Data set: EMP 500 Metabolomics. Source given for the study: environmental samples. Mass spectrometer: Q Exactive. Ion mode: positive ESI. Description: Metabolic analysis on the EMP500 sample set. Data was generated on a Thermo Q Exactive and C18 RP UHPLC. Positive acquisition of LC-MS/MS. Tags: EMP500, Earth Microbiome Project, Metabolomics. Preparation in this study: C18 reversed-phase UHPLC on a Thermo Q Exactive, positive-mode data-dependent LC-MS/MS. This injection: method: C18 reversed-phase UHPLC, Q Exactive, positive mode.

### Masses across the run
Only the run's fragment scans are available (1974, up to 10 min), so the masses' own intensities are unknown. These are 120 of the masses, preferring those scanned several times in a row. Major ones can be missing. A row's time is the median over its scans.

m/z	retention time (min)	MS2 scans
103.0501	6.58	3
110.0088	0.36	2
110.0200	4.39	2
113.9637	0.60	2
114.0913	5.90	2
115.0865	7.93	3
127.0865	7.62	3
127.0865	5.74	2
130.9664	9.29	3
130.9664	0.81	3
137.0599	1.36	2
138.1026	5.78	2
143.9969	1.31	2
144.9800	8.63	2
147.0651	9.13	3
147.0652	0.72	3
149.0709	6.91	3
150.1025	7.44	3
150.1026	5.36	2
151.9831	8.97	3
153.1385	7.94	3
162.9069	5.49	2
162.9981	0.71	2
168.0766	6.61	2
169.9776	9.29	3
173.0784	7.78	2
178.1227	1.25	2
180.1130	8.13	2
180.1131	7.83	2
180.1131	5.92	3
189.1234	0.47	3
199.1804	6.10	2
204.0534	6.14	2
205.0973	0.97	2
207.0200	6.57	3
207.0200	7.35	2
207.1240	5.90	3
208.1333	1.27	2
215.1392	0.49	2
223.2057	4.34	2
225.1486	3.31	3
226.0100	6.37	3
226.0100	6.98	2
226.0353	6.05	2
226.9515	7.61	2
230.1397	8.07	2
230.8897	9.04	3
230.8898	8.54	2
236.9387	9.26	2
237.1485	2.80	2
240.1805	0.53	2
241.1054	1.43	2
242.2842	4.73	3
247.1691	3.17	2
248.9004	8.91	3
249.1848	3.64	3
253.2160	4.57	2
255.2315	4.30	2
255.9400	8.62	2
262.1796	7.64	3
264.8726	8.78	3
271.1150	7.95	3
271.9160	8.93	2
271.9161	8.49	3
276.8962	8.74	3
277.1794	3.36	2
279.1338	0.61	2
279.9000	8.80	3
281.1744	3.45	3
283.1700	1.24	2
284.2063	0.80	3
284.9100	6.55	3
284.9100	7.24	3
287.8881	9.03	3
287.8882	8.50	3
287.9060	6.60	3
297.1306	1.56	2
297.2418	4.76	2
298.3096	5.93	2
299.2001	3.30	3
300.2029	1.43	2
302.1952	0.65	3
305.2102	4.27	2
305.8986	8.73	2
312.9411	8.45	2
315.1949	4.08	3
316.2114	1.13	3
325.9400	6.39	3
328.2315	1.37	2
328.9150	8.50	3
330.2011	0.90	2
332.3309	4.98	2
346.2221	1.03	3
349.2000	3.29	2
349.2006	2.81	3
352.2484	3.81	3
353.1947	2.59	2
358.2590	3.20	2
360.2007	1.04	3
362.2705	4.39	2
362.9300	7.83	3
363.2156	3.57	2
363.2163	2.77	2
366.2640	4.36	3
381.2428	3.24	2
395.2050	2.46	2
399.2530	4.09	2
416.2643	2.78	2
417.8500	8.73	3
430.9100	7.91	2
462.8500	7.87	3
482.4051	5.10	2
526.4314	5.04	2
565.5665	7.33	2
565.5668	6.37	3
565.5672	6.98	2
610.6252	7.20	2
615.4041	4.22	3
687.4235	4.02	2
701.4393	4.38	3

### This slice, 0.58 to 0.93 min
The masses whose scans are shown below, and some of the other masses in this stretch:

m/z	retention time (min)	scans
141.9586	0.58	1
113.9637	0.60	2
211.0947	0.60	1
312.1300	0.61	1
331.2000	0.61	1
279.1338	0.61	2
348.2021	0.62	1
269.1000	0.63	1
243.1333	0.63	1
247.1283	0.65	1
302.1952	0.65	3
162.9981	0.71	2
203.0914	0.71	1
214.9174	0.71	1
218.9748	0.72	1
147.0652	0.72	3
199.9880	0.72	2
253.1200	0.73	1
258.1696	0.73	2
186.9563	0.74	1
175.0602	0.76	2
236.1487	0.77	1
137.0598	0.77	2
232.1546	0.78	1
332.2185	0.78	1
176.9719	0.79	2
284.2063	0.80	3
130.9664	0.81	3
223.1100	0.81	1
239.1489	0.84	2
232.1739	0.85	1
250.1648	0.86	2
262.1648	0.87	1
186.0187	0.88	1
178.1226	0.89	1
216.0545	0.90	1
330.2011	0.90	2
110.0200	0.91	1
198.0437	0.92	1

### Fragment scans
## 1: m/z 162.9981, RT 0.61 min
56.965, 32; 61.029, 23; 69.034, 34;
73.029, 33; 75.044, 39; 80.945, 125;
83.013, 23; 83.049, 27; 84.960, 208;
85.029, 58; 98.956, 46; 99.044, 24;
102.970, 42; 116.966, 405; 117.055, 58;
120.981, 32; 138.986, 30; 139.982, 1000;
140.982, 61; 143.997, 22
Reads as inorganic or metal-containing ion. This scan alone may not settle the call.

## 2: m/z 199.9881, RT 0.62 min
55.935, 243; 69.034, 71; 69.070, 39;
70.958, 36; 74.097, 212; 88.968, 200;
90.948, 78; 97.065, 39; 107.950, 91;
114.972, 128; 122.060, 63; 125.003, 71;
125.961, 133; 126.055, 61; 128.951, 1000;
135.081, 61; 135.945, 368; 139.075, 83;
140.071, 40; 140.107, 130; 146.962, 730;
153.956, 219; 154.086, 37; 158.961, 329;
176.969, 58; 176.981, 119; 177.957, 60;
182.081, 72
Reads as inorganic or metal-containing ion.

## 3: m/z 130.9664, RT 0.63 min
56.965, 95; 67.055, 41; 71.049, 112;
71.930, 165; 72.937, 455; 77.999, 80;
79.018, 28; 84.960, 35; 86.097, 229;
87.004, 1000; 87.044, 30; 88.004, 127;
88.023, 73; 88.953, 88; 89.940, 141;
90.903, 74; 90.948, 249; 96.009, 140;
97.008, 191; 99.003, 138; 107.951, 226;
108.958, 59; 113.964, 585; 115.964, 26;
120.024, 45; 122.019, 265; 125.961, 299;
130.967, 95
Likely iron adduct ion: FeC2H5NO2+.

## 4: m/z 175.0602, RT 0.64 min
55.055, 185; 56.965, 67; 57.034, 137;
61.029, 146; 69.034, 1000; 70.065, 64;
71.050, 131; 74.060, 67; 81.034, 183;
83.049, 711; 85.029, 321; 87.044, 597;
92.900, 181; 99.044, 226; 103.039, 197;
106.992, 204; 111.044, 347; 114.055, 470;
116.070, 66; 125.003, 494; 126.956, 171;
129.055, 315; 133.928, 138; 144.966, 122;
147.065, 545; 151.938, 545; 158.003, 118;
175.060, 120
Composition C7H11O5+; not identified further.
Fragment ions: m/z 175.060 C7H11O5+ precursor | m/z 147.065 C6H11O4+ loss of CO | m/z 129.055 C6H9O3+ loss of CH2O2 | m/z 111.044 C6H7O2+ loss of CH2O2 + H2O | m/z 103.039 C4H7O3+ loss of C3H4O2 | m/z 99.044 C5H7O2+ loss of C2H4O3 | m/z 87.044 C4H7O2+ loss of C3H4O3 | m/z 85.029 C4H5O2+ loss of C3H6O3 | m/z 83.049 C5H7O+ loss of C2H4O4 | m/z 81.034 C5H5O+ loss of C2H6O4 | m/z 71.050 C4H7O+ | m/z 69.034 C4H5O+ | m/z 61.029 C2H5O2+ | m/z 57.034 C3H5O+ | m/z 55.055 C4H7+
Candidates, with the chance of each: O=COC1COC2C(O)COC12 as [M+H]+, p=29% | O=COC(CO)C1OCC(O)C1O as [M+H-H2O]+, p=6% | [2-(3,4-dihydroxyoxolan-2-yl)-2-hydroxyethyl] formate, O=COCC(O)C1OCC(O)C1O as [M+H-H2O]+, p=3% | none of these, p=62%

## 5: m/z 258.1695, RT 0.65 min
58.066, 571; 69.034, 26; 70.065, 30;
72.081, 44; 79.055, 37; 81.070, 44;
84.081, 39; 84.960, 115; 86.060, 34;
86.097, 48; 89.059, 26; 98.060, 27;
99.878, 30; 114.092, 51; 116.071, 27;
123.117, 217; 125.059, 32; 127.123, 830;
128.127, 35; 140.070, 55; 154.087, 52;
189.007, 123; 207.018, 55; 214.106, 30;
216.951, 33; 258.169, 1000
Best ion formula, uncertain: C13H24NO4+. This scan alone may not settle the call.

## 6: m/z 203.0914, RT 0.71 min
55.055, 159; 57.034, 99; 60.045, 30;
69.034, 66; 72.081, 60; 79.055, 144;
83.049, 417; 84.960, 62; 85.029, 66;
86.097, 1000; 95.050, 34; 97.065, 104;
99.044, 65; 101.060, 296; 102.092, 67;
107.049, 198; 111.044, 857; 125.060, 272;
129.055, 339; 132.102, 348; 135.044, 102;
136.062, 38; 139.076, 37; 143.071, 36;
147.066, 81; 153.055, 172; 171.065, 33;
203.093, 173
Small ions: 101.060 C5H9O2+, 99.044 C5H7O2+, 97.065 C6H9O+, 85.029 C4H5O2+, 79.055 C6H7+, 72.081 C4H10N+, 69.034 C4H5O+, 57.034 C3H5O+, 55.055 C4H7+. Formula: undetermined. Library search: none.

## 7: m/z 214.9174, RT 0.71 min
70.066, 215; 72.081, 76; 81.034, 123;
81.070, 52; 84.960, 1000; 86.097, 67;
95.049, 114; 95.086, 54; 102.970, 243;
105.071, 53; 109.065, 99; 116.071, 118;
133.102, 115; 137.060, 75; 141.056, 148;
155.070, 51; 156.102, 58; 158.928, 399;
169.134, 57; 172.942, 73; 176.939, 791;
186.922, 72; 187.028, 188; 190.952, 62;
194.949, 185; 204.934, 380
Reads as inorganic or metal-containing ion.

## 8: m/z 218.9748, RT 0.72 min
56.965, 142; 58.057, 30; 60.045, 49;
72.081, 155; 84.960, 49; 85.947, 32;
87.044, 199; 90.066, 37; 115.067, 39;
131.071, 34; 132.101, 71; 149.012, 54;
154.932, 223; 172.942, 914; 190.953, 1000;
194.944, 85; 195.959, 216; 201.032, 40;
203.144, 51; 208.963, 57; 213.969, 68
Reads as inorganic or metal-containing ion.

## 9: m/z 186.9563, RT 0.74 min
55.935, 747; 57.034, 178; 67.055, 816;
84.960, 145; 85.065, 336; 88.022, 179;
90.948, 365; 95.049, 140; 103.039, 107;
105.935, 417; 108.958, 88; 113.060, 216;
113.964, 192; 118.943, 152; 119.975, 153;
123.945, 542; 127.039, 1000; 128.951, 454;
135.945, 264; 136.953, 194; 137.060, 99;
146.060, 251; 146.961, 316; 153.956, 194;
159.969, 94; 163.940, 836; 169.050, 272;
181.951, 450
Reads as inorganic or metal-containing ion.

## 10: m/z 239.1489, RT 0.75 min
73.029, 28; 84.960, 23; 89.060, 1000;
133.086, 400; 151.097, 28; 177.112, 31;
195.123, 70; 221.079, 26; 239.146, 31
Composition C10H23O6+; not identified further. Possibly formed in the source.
Fragment ions: m/z 239.146 C10H23O6+ precursor | m/z 195.123 C8H19O5+ loss of C2H4O | m/z 133.086 C6H13O3+ | m/z 89.060 C4H9O2+

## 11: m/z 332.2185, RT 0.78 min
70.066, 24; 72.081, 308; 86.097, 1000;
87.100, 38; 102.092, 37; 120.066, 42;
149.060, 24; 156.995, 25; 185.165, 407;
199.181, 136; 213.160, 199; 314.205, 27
C15H30N3O5+; most likely C15H29N3O5 as [M+H]+. No structure assigned. Likely class: Polypeptides.
Fragment ions: m/z 213.160 C11H21N2O2+ | m/z 199.181 C11H23N2O+ | m/z 185.165 C10H21N2O+ | m/z 120.066 C4H10NO3+ | m/z 86.097 C5H12N+ | m/z 72.081 C4H10N+
Candidates for C15H29N3O5 [M+H]+, with the chance of each: Ile-Ile-Ser, CCC(C)C(N)C(=O)NC(C(=O)NC(CO)C(=O)O)C(C)CC, p=9% | Ile-Leu-Ser, CCC(C)C(N)C(=O)NC(CC(C)C)C(=O)NC(CO)C(=O)O, p=8% | Leu-Ile-Ser, CCC(C)C(NC(=O)C(N)CC(C)C)C(=O)NC(CO)C(=O)O, p=7% | Leu-Leu-Ser, CC(C)CC(N)C(=O)NC(CC(C)C)C(=O)NC(CO)C(=O)O, p=5% | none of these, p=71%

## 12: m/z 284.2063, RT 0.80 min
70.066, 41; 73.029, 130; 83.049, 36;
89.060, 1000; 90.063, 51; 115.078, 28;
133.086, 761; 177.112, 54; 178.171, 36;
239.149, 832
C12H30NO6+; most likely C12H26O6 as [M+NH4]+. No structure assigned.
Fragment ions: m/z 239.149 C10H23O6+ loss of C2H7N | m/z 133.086 C6H13O3+ | m/z 89.060 C4H9O2+ | m/z 73.029 C3H5O2+
Candidates for C12H26O6 [M+NH4]+, with the chance of each: 3,6,9,12,15-Pentaoxaheptadecan-1-ol, CCOCCOCCOCCOCCOCCO, p=54% | none of these, p=46%

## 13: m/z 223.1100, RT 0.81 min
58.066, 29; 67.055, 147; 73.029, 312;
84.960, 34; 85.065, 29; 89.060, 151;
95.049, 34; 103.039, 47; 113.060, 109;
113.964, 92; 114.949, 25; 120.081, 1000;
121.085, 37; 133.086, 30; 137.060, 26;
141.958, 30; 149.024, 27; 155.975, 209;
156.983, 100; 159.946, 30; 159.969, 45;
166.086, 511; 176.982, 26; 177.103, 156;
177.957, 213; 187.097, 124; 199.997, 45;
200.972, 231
Small ions: 89.060 C4H9O2+, 73.029 C3H5O2+, 67.055 C5H7+. Formula: undetermined. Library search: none.

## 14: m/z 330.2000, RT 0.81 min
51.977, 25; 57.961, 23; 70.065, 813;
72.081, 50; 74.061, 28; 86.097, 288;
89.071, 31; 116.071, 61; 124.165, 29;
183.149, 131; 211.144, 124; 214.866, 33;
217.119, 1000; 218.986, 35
Tentatively Ile-Pro-Thr, CCC(C)C(N)C(=O)N1CCCC1C(=O)NC(C(=O)O)C(C)O or a related isomer (C15H27N3O5, [M+H]+). Likely class: Carboxylic acids and derivatives.
Fragment ions: m/z 217.119 C9H17N2O4+ | m/z 211.144 C11H19N2O2+ | m/z 183.149 C10H19N2O+ | m/z 116.071 C5H10NO2+ | m/z 86.097 C5H12N+ | m/z 72.081 C4H10N+ | m/z 70.065 C4H8N+

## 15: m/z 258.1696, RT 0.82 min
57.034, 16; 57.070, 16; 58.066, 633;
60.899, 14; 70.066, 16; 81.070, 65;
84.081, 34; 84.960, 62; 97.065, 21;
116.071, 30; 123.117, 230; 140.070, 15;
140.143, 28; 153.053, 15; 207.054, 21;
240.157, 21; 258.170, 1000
C13H24NO4+; most likely C13H23NO4 as [M+H]+. No structure assigned.
Fragment ions: m/z 258.170 C13H24NO4+ precursor | m/z 140.143 C9H18N+ | m/z 123.117 C9H15+ | m/z 116.071 C5H10NO2+ | m/z 84.081 C5H10N+ | m/z 81.070 C6H9+ | m/z 58.066 C3H8N+
Candidates for C13H23NO4 [M+H]+, with the chance of each: 4-oxo-4-(2,2,6,6-tetramethylpiperidin-4-yl)oxybutanoic acid, CC1(C)CC(OC(=O)CCC(=O)O)CC(C)(C)N1, p=39% | COC(=O)CC(=O)OC1CC(C)(C)NC(C)(C)C1, p=7% | none of these, p=54%

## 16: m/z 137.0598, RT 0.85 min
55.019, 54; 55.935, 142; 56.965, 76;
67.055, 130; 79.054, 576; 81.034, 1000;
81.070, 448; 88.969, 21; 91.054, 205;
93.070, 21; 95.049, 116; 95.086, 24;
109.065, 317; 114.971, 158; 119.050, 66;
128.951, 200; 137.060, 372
Composition C8H9O2+; not identified further.
Fragment ions: m/z 137.060 C8H9O2+ precursor | m/z 119.050 C8H7O+ loss of H2O | m/z 109.065 C7H9O+ loss of CO | m/z 95.049 C6H7O+ loss of C2H2O | m/z 91.054 C7H7+ loss of CH2O2 | m/z 81.070 C6H9+ loss of C2O2 | m/z 81.034 C5H5O+ loss of C3H4O | m/z 79.054 C6H7+ loss of C2H2O2 | m/z 67.055 C5H7+ loss of C3H2O2 | m/z 55.019 C3H3O+ loss of C5H6O

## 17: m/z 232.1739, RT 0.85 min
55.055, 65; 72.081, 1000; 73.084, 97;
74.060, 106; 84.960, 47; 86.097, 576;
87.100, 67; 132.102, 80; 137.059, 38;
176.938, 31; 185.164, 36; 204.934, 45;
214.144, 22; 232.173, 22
Tentatively ValylIsoleucine, CCC(C)C(NC(=O)C(N)C(C)C)C(=O)O or a related isomer (C11H22N2O3, [M+H]+). What was isolated is the M+1 isotope of that ion.

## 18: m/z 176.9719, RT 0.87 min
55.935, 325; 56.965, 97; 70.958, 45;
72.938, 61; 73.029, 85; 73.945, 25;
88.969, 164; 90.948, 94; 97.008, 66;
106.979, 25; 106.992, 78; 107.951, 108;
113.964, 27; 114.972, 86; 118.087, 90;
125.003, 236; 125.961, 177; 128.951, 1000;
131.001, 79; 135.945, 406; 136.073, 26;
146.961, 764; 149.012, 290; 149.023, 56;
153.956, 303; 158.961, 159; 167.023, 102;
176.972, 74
Reads as inorganic or metal-containing ion.

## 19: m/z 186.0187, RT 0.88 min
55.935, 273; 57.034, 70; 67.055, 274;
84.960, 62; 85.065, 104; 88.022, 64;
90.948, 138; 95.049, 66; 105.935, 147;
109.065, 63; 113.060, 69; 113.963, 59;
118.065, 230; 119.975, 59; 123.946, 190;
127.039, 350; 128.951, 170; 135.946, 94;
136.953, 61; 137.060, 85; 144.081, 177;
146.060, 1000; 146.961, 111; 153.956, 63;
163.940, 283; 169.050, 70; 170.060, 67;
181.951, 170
Formula: undetermined. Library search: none.

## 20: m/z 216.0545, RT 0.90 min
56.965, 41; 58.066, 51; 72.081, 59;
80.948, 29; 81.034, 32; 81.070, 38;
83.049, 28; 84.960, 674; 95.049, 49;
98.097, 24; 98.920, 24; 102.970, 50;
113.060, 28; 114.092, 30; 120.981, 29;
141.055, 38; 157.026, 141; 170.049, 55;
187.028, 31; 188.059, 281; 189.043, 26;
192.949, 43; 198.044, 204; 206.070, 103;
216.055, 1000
Likely calcium adduct ion: CaC8H13N2ONa+.

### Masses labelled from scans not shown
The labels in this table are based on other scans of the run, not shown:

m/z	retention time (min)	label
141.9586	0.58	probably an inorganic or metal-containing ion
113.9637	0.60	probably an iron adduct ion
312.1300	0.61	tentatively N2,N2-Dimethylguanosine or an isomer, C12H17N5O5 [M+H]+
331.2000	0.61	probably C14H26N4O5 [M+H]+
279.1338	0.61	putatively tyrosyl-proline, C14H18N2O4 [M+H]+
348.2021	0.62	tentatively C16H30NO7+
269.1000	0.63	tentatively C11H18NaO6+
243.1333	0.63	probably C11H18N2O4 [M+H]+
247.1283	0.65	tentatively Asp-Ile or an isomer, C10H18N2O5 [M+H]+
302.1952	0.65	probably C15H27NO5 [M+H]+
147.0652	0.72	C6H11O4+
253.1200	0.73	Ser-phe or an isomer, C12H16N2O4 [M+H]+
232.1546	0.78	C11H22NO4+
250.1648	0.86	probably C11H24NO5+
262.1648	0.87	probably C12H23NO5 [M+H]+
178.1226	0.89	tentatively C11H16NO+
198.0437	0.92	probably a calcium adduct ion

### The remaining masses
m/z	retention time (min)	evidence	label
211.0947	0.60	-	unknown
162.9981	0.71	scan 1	probably an inorganic or metal-containing ion
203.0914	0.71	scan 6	unknown
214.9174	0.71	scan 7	probably an inorganic or metal-containing ion
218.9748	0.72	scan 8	probably an inorganic or metal-containing ion
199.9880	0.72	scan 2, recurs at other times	probably an inorganic or metal-containing ion (perhaps background, or a peak's tail)
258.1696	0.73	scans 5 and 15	probably C13H23NO4 [M+H]+
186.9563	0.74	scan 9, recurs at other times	probably an inorganic or metal-containing ion (perhaps background, or a peak's tail)
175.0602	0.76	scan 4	C7H11O5+
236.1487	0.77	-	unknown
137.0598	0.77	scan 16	C8H9O2+
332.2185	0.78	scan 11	probably C15H29N3O5 [M+H]+
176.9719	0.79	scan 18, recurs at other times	probably an inorganic or metal-containing ion (perhaps background, or a peak's tail)
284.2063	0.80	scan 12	probably C12H26O6 [M+NH4]+
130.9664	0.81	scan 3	probably an iron adduct ion
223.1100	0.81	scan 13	unknown
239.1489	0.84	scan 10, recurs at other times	C10H23O6+ (perhaps background, or a peak's tail)
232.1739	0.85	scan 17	perhaps an isotope peak of C11H23N2O3+
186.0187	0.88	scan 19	unknown
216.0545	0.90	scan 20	probably a calcium adduct ion
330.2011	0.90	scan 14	tentatively Ile-Pro-Thr or an isomer, C15H27N3O5 [M+H]+
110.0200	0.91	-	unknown